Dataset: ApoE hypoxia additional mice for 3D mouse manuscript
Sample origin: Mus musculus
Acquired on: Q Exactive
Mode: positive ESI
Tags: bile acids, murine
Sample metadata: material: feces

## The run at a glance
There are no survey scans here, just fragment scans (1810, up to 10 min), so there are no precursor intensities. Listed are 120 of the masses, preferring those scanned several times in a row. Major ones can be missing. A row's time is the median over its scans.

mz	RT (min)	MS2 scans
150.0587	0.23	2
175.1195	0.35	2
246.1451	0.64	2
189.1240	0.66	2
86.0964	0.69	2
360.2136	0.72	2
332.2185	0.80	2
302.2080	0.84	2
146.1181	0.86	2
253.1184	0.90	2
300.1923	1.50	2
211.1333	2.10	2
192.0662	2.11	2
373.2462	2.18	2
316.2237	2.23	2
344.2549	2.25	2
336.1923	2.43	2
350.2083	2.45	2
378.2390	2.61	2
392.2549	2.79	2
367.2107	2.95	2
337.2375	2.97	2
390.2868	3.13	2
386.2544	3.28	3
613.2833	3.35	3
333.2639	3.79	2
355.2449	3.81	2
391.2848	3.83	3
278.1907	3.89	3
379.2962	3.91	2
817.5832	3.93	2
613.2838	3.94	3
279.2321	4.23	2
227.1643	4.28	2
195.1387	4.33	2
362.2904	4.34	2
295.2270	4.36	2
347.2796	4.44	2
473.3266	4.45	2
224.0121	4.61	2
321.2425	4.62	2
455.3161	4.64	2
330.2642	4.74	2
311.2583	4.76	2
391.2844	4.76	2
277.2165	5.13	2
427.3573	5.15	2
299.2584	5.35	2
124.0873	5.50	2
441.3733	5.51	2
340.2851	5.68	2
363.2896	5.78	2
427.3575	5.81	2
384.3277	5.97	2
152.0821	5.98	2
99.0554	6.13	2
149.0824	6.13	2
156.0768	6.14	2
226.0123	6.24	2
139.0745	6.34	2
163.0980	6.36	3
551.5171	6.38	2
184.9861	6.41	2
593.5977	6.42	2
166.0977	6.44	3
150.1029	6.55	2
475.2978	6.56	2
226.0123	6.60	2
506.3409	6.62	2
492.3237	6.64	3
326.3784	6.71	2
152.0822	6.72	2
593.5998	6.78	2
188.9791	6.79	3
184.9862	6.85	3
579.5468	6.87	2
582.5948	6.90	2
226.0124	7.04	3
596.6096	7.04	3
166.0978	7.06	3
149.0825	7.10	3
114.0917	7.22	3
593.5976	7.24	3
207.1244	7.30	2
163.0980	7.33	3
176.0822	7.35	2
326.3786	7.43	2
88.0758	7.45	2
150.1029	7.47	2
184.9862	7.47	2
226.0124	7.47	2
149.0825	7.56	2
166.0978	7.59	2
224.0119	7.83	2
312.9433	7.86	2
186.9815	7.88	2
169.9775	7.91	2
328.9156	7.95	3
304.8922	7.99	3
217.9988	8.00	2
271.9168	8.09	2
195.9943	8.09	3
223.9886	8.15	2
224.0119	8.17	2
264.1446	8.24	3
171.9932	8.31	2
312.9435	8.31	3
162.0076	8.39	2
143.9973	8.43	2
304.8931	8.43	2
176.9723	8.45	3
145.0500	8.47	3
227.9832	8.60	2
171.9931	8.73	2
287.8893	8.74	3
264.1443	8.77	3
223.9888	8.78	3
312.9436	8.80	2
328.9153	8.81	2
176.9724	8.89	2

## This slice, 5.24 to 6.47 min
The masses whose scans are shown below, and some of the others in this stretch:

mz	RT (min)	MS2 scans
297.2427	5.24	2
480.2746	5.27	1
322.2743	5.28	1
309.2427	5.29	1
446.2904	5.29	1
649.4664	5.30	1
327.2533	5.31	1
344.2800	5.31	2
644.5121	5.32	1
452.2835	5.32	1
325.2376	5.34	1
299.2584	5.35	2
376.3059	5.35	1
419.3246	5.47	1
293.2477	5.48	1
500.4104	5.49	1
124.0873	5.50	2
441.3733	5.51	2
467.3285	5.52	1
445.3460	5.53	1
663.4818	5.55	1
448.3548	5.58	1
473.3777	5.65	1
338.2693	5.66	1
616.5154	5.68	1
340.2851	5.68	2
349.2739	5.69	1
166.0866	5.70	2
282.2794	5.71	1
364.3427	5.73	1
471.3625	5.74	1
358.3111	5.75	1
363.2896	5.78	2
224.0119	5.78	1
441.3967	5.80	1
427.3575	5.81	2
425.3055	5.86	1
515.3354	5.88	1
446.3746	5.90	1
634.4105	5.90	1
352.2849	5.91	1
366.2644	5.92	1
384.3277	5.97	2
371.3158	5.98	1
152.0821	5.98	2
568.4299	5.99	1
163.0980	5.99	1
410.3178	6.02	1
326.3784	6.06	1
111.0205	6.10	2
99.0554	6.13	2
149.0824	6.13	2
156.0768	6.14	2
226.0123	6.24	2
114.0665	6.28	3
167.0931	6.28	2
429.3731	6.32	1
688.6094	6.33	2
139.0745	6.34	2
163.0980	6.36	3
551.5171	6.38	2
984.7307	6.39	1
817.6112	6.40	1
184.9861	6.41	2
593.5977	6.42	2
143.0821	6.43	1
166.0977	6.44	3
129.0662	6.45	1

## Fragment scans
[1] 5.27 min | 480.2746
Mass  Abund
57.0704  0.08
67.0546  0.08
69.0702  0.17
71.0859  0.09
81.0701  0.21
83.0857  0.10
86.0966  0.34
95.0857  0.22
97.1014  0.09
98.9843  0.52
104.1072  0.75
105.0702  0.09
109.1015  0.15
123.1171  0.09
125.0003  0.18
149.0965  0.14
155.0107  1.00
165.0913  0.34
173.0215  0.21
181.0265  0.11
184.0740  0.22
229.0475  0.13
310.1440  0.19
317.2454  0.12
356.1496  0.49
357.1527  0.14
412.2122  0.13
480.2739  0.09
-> Losses from the precursor: C5H8 to 412.2122. Low-mass fragments fit 149.0965 C10H13O+, 123.1171 C9H15+, 109.1015 C8H13+, 105.0702 C8H9+, 104.1072 C5H14NO+, 97.1014 C7H13+, 95.0857 C7H11+, 86.0966 C5H12N+, 83.0857 C6H11+, 81.0701 C6H9+, 71.0859 C5H11+, 69.0702 C5H9+, 67.0546 C5H7+, 57.0704 C4H9+. No formula scored well. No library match.

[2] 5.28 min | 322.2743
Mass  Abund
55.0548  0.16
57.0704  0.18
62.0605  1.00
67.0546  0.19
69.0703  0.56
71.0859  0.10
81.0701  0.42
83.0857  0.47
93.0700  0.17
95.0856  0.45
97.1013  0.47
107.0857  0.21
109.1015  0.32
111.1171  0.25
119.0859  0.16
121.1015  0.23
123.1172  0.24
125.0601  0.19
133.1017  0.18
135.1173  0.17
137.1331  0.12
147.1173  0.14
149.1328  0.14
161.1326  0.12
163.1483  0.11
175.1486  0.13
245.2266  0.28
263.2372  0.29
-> NAE 18:3, C20H35NO2, [M+H]+; N-acylethanolamine by its class-specific fragments.
Annotated peaks: 55.0548 C4H7+; 57.0704 C4H9+; 62.0605 C2H8NO+; 67.0546 C5H7+; 69.0703 C5H9+; 71.0859 C5H11+; 81.0701 C6H9+; 83.0857 C6H11+; 93.0700 C7H9+; 95.0856 C7H11+; 97.1013 C7H13+; 107.0857 C8H11+; 109.1015 C8H13+; 111.1171 C8H15+; 119.0859 C9H11+; 121.1015 C9H13+; 123.1172 C9H15+; 125.0601 C7H9O2+; 133.1017 C10H13+; 135.1173 C10H15+; 137.1331 C10H17+; 147.1173 C11H15+; 149.1328 C11H17+; 161.1326 C12H17+; 163.1483 C12H19+; 175.1486 C13H19+; 245.2266 C18H29+; 263.2372 C18H31O+

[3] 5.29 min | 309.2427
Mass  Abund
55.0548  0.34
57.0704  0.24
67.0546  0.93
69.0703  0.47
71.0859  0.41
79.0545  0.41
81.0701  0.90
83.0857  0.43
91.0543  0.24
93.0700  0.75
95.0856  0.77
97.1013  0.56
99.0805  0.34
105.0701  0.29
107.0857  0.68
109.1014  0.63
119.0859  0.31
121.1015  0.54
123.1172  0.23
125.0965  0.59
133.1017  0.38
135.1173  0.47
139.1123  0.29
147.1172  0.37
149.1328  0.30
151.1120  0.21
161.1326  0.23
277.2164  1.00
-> Composition C19H33O3+; not identified further. Class: Fatty Acyls.
Annotated peaks: 55.0548 C4H7+; 57.0704 C4H9+; 67.0546 C5H7+; 69.0703 C5H9+; 71.0859 C5H11+; 79.0545 C6H7+; 81.0701 C6H9+; 83.0857 C6H11+; 91.0543 C7H7+; 93.0700 C7H9+; 95.0856 C7H11+; 97.1013 C7H13+; 99.0805 C6H11O+; 105.0701 C8H9+; 107.0857 C8H11+; 109.1014 C8H13+; 119.0859 C9H11+; 121.1015 C9H13+; 123.1172 C9H15+; 125.0965 C8H13O+; 133.1017 C10H13+; 135.1173 C10H15+; 139.1123 C9H15O+; 147.1172 C11H15+; 149.1328 C11H17+; 151.1120 C10H15O+; 161.1326 C12H17+; 277.2164 C18H29O2+

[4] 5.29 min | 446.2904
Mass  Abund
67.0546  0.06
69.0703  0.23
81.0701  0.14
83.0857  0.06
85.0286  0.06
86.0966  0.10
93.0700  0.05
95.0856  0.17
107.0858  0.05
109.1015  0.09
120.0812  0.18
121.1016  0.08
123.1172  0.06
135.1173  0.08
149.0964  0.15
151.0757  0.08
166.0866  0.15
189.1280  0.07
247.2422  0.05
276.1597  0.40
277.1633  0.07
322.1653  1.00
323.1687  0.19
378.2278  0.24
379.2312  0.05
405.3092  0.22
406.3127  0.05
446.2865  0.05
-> Likely formula C26H39NO5 ([M+H]+, ion C26H40NO5+).
Annotated peaks: 67.0546 C5H7+; 69.0703 C5H9+; 81.0701 C6H9+; 83.0857 C6H11+; 85.0286 C4H5O2+; 86.0966 C5H12N+; 93.0700 C7H9+; 95.0856 C7H11+; 107.0858 C8H11+; 109.1015 C8H13+; 120.0812 C8H10N+; 121.1016 C9H13+; 123.1172 C9H15+; 135.1173 C10H15+; 149.0964 C10H13O+; 151.0757 C9H11O2+; 166.0866 C9H12NO2+; 189.1280 C13H17O+; 247.2422 C18H31+; 276.1597 C16H22NO3+; 322.1653 C17H24NO5+; 378.2278 C21H32NO5+; 446.2865 precursor

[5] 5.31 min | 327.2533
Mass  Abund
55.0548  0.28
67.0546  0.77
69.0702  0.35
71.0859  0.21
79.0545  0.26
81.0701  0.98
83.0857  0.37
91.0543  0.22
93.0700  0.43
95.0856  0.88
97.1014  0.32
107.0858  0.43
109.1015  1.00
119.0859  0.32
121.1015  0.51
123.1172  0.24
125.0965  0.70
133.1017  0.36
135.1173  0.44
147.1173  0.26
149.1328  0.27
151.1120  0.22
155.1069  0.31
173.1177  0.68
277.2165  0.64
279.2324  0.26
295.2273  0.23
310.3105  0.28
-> Likely formula C19H34O4 ([M+H]+, ion C19H35O4+). Class: Fatty Acyls.
Annotated peaks: 55.0548 C4H7+; 67.0546 C5H7+; 69.0702 C5H9+; 71.0859 C5H11+; 79.0545 C6H7+; 81.0701 C6H9+; 83.0857 C6H11+; 91.0543 C7H7+; 93.0700 C7H9+; 95.0856 C7H11+; 97.1014 C7H13+; 107.0858 C8H11+; 109.1015 C8H13+; 119.0859 C9H11+; 121.1015 C9H13+; 123.1172 C9H15+; 125.0965 C8H13O+; 133.1017 C10H13+; 135.1173 C10H15+; 147.1173 C11H15+; 149.1328 C11H17+; 151.1120 C10H15O+; 155.1069 C9H15O2+; 173.1177 C9H17O3+; 277.2165 C18H29O2+; 279.2324 C18H31O2+; 295.2273 C18H31O3+

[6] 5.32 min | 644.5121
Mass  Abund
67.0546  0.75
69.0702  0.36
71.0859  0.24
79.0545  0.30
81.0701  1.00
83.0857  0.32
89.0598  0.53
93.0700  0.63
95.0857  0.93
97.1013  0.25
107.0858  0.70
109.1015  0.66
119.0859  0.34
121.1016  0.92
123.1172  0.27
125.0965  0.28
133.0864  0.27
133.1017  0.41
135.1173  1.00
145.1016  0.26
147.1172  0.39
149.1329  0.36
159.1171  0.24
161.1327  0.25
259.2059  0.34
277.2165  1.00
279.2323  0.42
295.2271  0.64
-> Likely formula C36H66O8 ([M+NH4]+, ion C36H70NO8+). Class: Fatty Acyls.
Annotated peaks: 67.0546 C5H7+; 69.0702 C5H9+; 71.0859 C5H11+; 79.0545 C6H7+; 81.0701 C6H9+; 83.0857 C6H11+; 93.0700 C7H9+; 95.0857 C7H11+; 97.1013 C7H13+; 107.0858 C8H11+; 109.1015 C8H13+; 119.0859 C9H11+; 121.1016 C9H13+; 123.1172 C9H15+; 125.0965 C8H13O+; 133.1017 C10H13+; 135.1173 C10H15+; 145.1016 C11H13+; 147.1172 C11H15+; 149.1329 C11H17+; 159.1171 C12H15+; 161.1327 C12H17+; 259.2059 C18H27O+; 277.2165 C18H29O2+; 279.2323 C18H31O2+; 295.2271 C18H31O3+

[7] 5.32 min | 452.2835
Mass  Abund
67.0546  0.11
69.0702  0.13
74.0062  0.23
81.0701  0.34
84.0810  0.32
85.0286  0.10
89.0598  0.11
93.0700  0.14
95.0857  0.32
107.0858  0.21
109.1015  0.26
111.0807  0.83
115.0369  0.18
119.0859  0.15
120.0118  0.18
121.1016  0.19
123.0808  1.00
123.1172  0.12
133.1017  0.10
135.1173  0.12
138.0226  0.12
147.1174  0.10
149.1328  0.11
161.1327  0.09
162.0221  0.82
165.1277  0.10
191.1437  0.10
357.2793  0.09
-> Likely formula C25H41NO4S ([M+H]+, ion C25H42NO4S+). This ion alone may not settle the call.
Annotated peaks: 67.0546 C5H7+; 69.0702 C5H9+; 74.0062 C2H4NS+; 81.0701 C6H9+; 84.0810 C5H10N+; 85.0286 C4H5O2+; 93.0700 C7H9+; 95.0857 C7H11+; 107.0858 C8H11+; 109.1015 C8H13+; 111.0807 C7H11O+; 119.0859 C9H11+; 120.0118 C3H6NO2S+; 121.1016 C9H13+; 123.0808 C8H11O+; 123.1172 C9H15+; 133.1017 C10H13+; 135.1173 C10H15+; 138.0226 C3H8NO3S+; 147.1174 C11H15+; 149.1328 C11H17+; 161.1327 C12H17+; 162.0221 C5H8NO3S+; 165.1277 C11H17O+; 191.1437 C13H19O+; 357.2793 C24H37O2+

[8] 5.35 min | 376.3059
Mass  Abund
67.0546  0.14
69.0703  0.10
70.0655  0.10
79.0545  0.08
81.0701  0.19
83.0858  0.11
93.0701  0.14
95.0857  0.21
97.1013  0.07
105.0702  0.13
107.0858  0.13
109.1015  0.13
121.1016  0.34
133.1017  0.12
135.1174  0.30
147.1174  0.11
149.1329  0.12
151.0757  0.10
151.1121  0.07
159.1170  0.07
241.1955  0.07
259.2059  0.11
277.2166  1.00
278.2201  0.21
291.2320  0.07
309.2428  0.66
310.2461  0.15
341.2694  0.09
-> Likely formula C20H38O5 ([M+NH4]+, ion C20H42NO5+). Class: Fatty Acyls.
Annotated peaks: 67.0546 C5H7+; 69.0703 C5H9+; 79.0545 C6H7+; 81.0701 C6H9+; 83.0858 C6H11+; 93.0701 C7H9+; 95.0857 C7H11+; 97.1013 C7H13+; 105.0702 C8H9+; 107.0858 C8H11+; 109.1015 C8H13+; 121.1016 C9H13+; 133.1017 C10H13+; 135.1174 C10H15+; 147.1174 C11H15+; 149.1329 C11H17+; 151.0757 C9H11O2+; 151.1121 C10H15O+; 159.1170 C12H15+; 259.2059 C18H27O+; 277.2166 C18H29O2+; 291.2320 C19H31O2+; 309.2428 C19H33O3+; 341.2694 C20H37O4+

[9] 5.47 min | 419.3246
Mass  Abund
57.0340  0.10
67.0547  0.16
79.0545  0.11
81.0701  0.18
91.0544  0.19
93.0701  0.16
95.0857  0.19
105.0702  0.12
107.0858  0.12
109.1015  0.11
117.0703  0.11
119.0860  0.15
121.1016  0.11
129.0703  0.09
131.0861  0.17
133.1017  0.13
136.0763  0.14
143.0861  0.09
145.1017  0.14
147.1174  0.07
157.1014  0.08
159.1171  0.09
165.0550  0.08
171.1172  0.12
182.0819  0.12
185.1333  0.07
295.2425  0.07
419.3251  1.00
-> Low-mass fragments fit 171.1172 C13H15+, 159.1171 C12H15+, 157.1014 C12H13+, 147.1174 C11H15+, 145.1017 C11H13+, 143.0861 C11H11+, 136.0763 C8H10NO+, 133.1017 C10H13+, 131.0861 C10H11+, 129.0703 C10H9+, 121.1016 C9H13+, 119.0860 C9H11+, 117.0703 C9H9+, 109.1015 C8H13+, 107.0858 C8H11+, 105.0702 C8H9+, 95.0857 C7H11+, 93.0701 C7H9+, 91.0544 C7H7+, 81.0701 C6H9+, 79.0545 C6H7+, 67.0547 C5H7+, 57.0340 C3H5O+. No formula scored well. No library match.

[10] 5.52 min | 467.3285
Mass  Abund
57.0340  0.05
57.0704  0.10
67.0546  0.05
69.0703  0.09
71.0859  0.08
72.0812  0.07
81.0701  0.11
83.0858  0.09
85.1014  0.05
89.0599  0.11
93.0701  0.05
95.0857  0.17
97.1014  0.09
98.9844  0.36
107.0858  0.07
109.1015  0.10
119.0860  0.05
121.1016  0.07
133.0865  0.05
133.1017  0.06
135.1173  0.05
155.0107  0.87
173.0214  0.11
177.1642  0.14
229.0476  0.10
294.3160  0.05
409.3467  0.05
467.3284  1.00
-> Ion formula probably C29H43N2O3+. A better scan would help confirm this.

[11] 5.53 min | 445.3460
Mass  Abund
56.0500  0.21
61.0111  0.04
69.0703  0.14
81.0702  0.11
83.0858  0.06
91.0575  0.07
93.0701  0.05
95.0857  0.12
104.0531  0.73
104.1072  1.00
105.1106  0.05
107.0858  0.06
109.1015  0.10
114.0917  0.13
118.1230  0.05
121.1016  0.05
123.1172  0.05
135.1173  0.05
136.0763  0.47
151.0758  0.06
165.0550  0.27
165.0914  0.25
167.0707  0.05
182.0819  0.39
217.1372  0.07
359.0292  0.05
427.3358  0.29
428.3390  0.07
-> Ion formula probably C24H49N2O3S+. A better scan would help confirm this.
Annotated peaks: 56.0500 C3H6N+; 61.0111 C2H5S+; 69.0703 C5H9+; 81.0702 C6H9+; 83.0858 C6H11+; 91.0575 C4H11S+; 93.0701 C7H9+; 95.0857 C7H11+; 104.0531 C4H10NS+; 104.1072 C5H14NO+; 107.0858 C8H11+; 109.1015 C8H13+; 114.0917 C6H12NO+; 118.1230 C6H16NO+; 121.1016 C9H13+; 123.1172 C9H15+; 135.1173 C10H15+; 136.0763 C8H10NO+; 151.0758 C9H11O2+; 165.0550 C9H9O3+; 165.0914 C10H13O2+; 167.0707 C9H11O3+; 182.0819 C9H12NO3+; 217.1372 C10H21N2OS+; 427.3358 C24H47N2O2S+
Ranked candidates for C24H48N2O3S [M+H]+: CCCCCCCCCCCCCC(=O)NC(CCSC)C(=O)NC(CO)C(C)C (in silico) 11%; something else 89%

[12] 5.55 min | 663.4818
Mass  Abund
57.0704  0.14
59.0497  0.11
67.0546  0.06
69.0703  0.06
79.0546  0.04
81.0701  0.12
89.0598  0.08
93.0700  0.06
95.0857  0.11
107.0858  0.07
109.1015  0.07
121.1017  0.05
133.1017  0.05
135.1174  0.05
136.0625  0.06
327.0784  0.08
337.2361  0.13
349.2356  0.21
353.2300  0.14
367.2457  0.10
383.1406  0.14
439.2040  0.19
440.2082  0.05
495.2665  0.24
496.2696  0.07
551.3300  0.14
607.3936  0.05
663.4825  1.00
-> Low-mass fragments fit 136.0625 C5H6N5+, 135.1174 C10H15+, 133.1017 C10H13+, 121.1017 C9H13+, 109.1015 C8H13+, 107.0858 C8H11+, 95.0857 C7H11+, 93.0700 C7H9+, 89.0598 C4H9O2+, 81.0701 C6H9+, 79.0546 C6H7+, 69.0703 C5H9+, 67.0546 C5H7+, 59.0497 C3H7O+, 57.0704 C4H9+. No formula scored well. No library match.

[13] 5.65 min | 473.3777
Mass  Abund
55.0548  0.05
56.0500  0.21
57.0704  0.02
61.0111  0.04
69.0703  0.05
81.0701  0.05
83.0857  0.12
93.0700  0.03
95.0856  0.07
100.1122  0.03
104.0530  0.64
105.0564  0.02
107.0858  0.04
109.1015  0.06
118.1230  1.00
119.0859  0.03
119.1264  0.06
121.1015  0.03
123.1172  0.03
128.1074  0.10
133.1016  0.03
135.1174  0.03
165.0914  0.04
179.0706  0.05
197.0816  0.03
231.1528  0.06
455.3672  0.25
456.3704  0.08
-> Losses from the precursor: H2O to 455.3672. Formula candidates: C26H53N2O3S+ 0.71. Top candidate: [M+H]+ of C26H52N2O3S. Under C26H53N2O3S+: fragments: 455.3672 C26H51N2O2S+, 231.1528 C11H23N2OS+, 179.0706 C10H11O3+, 165.0914 C10H13O2+, 128.1074 C7H14NO+, 118.1230 C6H16NO+, 109.1015 C8H13+, 107.0858 C8H11+, 104.0530 C4H10NS+, 95.0856 C7H11+, 83.0857 C6H11+, 81.0701 C6H9+, 69.0703 C5H9+, 61.0111 C2H5S+, 56.0500 C3H6N+, 55.0548 C4H7+. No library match.

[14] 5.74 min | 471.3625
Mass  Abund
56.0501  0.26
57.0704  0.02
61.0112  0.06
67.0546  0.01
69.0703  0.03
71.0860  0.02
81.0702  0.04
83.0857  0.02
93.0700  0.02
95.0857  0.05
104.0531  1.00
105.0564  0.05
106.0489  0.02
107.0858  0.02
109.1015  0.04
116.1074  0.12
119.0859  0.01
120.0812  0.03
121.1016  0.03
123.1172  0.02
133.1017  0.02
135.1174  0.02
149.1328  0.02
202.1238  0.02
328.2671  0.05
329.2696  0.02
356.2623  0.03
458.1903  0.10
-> Low-mass fragments fit 116.1074 C6H14NO+, 56.0501 C3H6N+. Formula candidates: C26H51N2O3S+ 0.16. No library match.

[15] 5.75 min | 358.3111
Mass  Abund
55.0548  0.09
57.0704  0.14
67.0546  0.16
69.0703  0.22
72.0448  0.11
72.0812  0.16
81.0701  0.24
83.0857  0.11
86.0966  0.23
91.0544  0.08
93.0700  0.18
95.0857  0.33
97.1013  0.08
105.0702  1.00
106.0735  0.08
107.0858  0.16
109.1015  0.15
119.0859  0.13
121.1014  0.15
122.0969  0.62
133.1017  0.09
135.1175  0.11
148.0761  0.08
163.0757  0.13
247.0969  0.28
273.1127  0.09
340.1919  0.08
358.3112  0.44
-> Likely formula C24H39NO ([M+H]+, ion C24H40NO+).
Annotated peaks: 55.0548 C4H7+; 57.0704 C4H9+; 67.0546 C5H7+; 69.0703 C5H9+; 72.0448 C3H6NO+; 72.0812 C4H10N+; 81.0701 C6H9+; 83.0857 C6H11+; 86.0966 C5H12N+; 91.0544 C7H7+; 93.0700 C7H9+; 95.0857 C7H11+; 97.1013 C7H13+; 105.0702 C8H9+; 107.0858 C8H11+; 109.1015 C8H13+; 119.0859 C9H11+; 121.1014 C9H13+; 122.0969 C8H12N+; 133.1017 C10H13+; 135.1175 C10H15+; 148.0761 C9H10NO+; 358.3112 precursor

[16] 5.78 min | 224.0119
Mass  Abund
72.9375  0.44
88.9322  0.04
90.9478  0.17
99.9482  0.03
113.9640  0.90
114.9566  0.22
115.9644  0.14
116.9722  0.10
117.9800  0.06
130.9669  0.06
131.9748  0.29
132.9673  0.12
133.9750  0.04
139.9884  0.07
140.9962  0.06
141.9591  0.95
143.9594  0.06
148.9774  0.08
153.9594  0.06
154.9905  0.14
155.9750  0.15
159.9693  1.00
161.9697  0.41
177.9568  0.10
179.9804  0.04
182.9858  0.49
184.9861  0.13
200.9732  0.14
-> Likely inorganic or metal-containing ion.

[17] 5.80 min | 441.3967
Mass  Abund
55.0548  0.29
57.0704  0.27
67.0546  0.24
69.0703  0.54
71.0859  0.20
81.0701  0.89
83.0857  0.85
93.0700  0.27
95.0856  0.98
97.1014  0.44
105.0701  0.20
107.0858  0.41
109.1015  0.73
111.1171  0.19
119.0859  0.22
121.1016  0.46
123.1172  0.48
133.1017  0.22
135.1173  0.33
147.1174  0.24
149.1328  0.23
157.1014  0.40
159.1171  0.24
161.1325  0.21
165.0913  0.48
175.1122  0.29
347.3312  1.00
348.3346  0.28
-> Low-mass fragments fit 161.1325 C12H17+, 159.1171 C12H15+, 157.1014 C12H13+, 149.1328 C11H17+, 147.1174 C11H15+, 135.1173 C10H15+, 133.1017 C10H13+, 123.1172 C9H15+, 121.1016 C9H13+, 119.0859 C9H11+, 111.1171 C8H15+, 109.1015 C8H13+, 107.0858 C8H11+, 105.0701 C8H9+, 97.1014 C7H13+, 95.0856 C7H11+, 93.0700 C7H9+, 83.0857 C6H11+, 81.0701 C6H9+, 71.0859 C5H11+, 69.0703 C5H9+, 67.0546 C5H7+, 57.0704 C4H9+, 55.0548 C4H7+. No formula scored well. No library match.

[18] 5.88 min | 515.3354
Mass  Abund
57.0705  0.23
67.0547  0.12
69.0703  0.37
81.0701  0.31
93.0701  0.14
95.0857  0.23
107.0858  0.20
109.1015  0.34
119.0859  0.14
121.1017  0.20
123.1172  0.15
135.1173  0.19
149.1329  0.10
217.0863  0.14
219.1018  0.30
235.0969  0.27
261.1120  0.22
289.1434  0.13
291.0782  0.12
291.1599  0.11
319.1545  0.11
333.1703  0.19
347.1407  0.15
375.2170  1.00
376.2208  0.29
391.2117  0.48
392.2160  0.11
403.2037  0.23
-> Low-mass fragments fit 149.1329 C11H17+, 135.1173 C10H15+, 123.1172 C9H15+, 121.1017 C9H13+, 119.0859 C9H11+, 109.1015 C8H13+, 107.0858 C8H11+, 95.0857 C7H11+, 93.0701 C7H9+, 81.0701 C6H9+, 69.0703 C5H9+, 67.0547 C5H7+, 57.0705 C4H9+. Formula candidates: C31H47O6+ 0.21. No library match.

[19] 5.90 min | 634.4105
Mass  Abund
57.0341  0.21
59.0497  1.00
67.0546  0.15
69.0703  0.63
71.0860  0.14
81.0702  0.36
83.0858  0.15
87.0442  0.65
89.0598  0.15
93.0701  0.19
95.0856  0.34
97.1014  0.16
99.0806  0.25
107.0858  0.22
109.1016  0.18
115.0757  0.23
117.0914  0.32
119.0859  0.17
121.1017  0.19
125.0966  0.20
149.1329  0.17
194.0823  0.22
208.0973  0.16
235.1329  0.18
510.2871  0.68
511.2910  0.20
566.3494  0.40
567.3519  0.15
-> Losses from the precursor: C5H8 to 566.3494. Formula candidates: C39H56NO6+ 0.73. Under C39H56NO6+: assigned product ions: 566.3494 C34H48NO6+, 510.2871 C30H40NO6+, 235.1329 C14H19O3+, 208.0973 C11H14NO3+, 194.0823 C10H12NO3+, 149.1329 C11H17+, 125.0966 C8H13O+, 121.1017 C9H13+, 119.0859 C9H11+, 117.0914 C6H13O2+, 115.0757 C6H11O2+, 109.1016 C8H13+, 107.0858 C8H11+, 99.0806 C6H11O+, 97.1014 C7H13+, 95.0856 C7H11+, 93.0701 C7H9+, 87.0442 C4H7O2+, 83.0858 C6H11+, 81.0702 C6H9+, 71.0860 C5H11+, 69.0703 C5H9+, 67.0546 C5H7+, 59.0497 C3H7O+, 57.0341 C3H5O+. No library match.

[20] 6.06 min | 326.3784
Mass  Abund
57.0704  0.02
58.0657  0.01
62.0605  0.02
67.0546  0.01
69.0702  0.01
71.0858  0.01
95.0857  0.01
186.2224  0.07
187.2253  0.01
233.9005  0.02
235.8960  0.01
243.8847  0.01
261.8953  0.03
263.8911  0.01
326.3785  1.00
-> Composition C22H48N+; not identified further.

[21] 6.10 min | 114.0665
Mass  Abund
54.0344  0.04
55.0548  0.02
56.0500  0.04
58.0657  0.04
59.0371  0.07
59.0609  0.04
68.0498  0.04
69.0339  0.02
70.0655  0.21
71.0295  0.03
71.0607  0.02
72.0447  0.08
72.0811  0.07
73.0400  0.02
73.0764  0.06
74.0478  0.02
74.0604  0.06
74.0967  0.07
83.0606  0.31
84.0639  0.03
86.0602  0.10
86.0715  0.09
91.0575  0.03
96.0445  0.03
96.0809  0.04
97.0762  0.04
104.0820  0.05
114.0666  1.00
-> Composition C4H8N3O+; not identified further. Possibly formed in the source.

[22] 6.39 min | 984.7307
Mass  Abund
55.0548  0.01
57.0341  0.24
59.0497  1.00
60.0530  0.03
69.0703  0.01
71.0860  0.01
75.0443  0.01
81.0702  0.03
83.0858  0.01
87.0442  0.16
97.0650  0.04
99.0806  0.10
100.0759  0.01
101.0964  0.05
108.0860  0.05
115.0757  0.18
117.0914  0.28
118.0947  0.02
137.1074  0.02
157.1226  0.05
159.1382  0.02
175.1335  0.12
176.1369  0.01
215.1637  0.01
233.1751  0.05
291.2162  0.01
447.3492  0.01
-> Low-mass fragments fit 157.1226 C9H17O2+, 117.0914 C6H13O2+, 115.0757 C6H11O2+, 101.0964 C6H13O+, 99.0806 C6H11O+, 87.0442 C4H7O2+, 59.0497 C3H7O+, 57.0341 C3H5O+. No formula scored well. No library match.

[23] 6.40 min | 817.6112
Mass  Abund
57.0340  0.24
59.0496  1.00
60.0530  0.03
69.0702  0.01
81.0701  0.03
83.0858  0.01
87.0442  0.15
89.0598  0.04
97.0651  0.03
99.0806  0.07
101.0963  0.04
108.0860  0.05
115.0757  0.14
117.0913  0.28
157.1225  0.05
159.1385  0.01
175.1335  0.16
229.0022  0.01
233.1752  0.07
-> Low-mass fragments fit 117.0913 C6H13O2+, 115.0757 C6H11O2+, 99.0806 C6H11O+, 87.0442 C4H7O2+, 59.0496 C3H7O+, 57.0340 C3H5O+. No formula scored well. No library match.

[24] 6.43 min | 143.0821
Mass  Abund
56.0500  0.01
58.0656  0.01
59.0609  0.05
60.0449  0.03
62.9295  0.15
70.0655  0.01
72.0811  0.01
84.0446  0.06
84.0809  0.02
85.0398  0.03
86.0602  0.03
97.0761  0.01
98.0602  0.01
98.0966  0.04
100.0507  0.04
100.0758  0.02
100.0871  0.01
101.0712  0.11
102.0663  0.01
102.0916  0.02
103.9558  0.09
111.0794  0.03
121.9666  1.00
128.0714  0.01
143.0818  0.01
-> Losses from the precursor: C2H2O to 101.0712. Low-mass fragments fit 101.0712 C4H9N2O+, 84.0446 C4H6NO+. No formula scored well. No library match.

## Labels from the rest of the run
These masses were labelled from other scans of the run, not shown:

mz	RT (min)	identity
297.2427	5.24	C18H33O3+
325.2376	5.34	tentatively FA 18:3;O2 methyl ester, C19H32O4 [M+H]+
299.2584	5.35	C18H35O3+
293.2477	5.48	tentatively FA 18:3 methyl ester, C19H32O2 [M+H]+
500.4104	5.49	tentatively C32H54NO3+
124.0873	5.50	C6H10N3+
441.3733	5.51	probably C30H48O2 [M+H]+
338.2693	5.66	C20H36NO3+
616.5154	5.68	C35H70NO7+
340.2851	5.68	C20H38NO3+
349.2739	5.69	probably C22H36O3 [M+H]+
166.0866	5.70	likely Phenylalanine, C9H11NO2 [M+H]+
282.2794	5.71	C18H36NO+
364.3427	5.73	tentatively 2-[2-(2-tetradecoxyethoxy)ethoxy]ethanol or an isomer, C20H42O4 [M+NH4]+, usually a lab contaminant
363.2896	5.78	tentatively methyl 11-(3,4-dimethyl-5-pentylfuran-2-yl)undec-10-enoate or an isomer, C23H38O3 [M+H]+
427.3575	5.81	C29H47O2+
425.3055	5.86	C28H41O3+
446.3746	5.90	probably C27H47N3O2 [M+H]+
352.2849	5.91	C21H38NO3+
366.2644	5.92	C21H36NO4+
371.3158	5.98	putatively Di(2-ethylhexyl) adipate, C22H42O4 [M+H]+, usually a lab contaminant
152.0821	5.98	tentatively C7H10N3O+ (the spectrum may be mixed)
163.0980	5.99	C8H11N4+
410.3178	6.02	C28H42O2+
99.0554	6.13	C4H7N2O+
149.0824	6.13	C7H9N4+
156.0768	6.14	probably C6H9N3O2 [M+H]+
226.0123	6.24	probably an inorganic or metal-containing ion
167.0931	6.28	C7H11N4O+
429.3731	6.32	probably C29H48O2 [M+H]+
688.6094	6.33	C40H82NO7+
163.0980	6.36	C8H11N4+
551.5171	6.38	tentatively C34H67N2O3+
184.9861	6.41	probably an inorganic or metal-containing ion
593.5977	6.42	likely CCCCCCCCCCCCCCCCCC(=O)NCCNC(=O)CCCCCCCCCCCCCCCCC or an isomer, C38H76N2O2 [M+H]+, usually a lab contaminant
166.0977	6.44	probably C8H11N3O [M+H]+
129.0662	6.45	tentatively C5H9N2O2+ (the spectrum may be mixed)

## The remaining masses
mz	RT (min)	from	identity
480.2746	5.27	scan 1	unknown
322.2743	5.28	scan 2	NAE 18:3, C20H35NO2 [M+H]+
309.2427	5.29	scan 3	C19H33O3+
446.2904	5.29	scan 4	probably C26H39NO5 [M+H]+
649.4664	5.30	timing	probably [M+Na]+ of the molecule that gives 644.5121 (C36H66O8)
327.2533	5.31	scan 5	probably C19H34O4 [M+H]+
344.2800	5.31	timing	probably [M+NH4]+ of the molecule that gives 327.2533 (C19H34O4)
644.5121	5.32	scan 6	probably C36H66O8 [M+NH4]+
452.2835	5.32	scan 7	probably C25H41NO4S [M+H]+
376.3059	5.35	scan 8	probably C20H38O5 [M+NH4]+
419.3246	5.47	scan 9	unknown
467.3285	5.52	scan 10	tentatively C29H43N2O3+
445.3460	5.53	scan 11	tentatively C24H49N2O3S+
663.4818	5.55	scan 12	unknown
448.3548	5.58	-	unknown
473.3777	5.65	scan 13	unknown
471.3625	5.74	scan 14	unknown
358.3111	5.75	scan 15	probably C24H39NO [M+H]+
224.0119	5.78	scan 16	probably an inorganic or metal-containing ion
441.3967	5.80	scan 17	unknown
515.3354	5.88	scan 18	unknown
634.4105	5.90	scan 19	unknown
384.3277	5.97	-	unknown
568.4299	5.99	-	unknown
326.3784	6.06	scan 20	probably C22H48N+
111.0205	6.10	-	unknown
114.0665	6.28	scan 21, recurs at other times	probably C4H8N3O+ (perhaps background, or a peak's tail)
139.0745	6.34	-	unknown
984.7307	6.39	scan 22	unknown
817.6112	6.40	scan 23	unknown
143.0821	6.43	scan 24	unknown

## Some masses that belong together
- At 5.31 min, 2 masses probably come from one molecule, C19H34O4: 327.2533 [M+H]+ and 344.2800 [M+NH4]+.
- At 5.32 min, 2 masses probably come from one molecule, C36H66O8: 644.5121 [M+NH4]+ and 649.4664 [M+Na]+.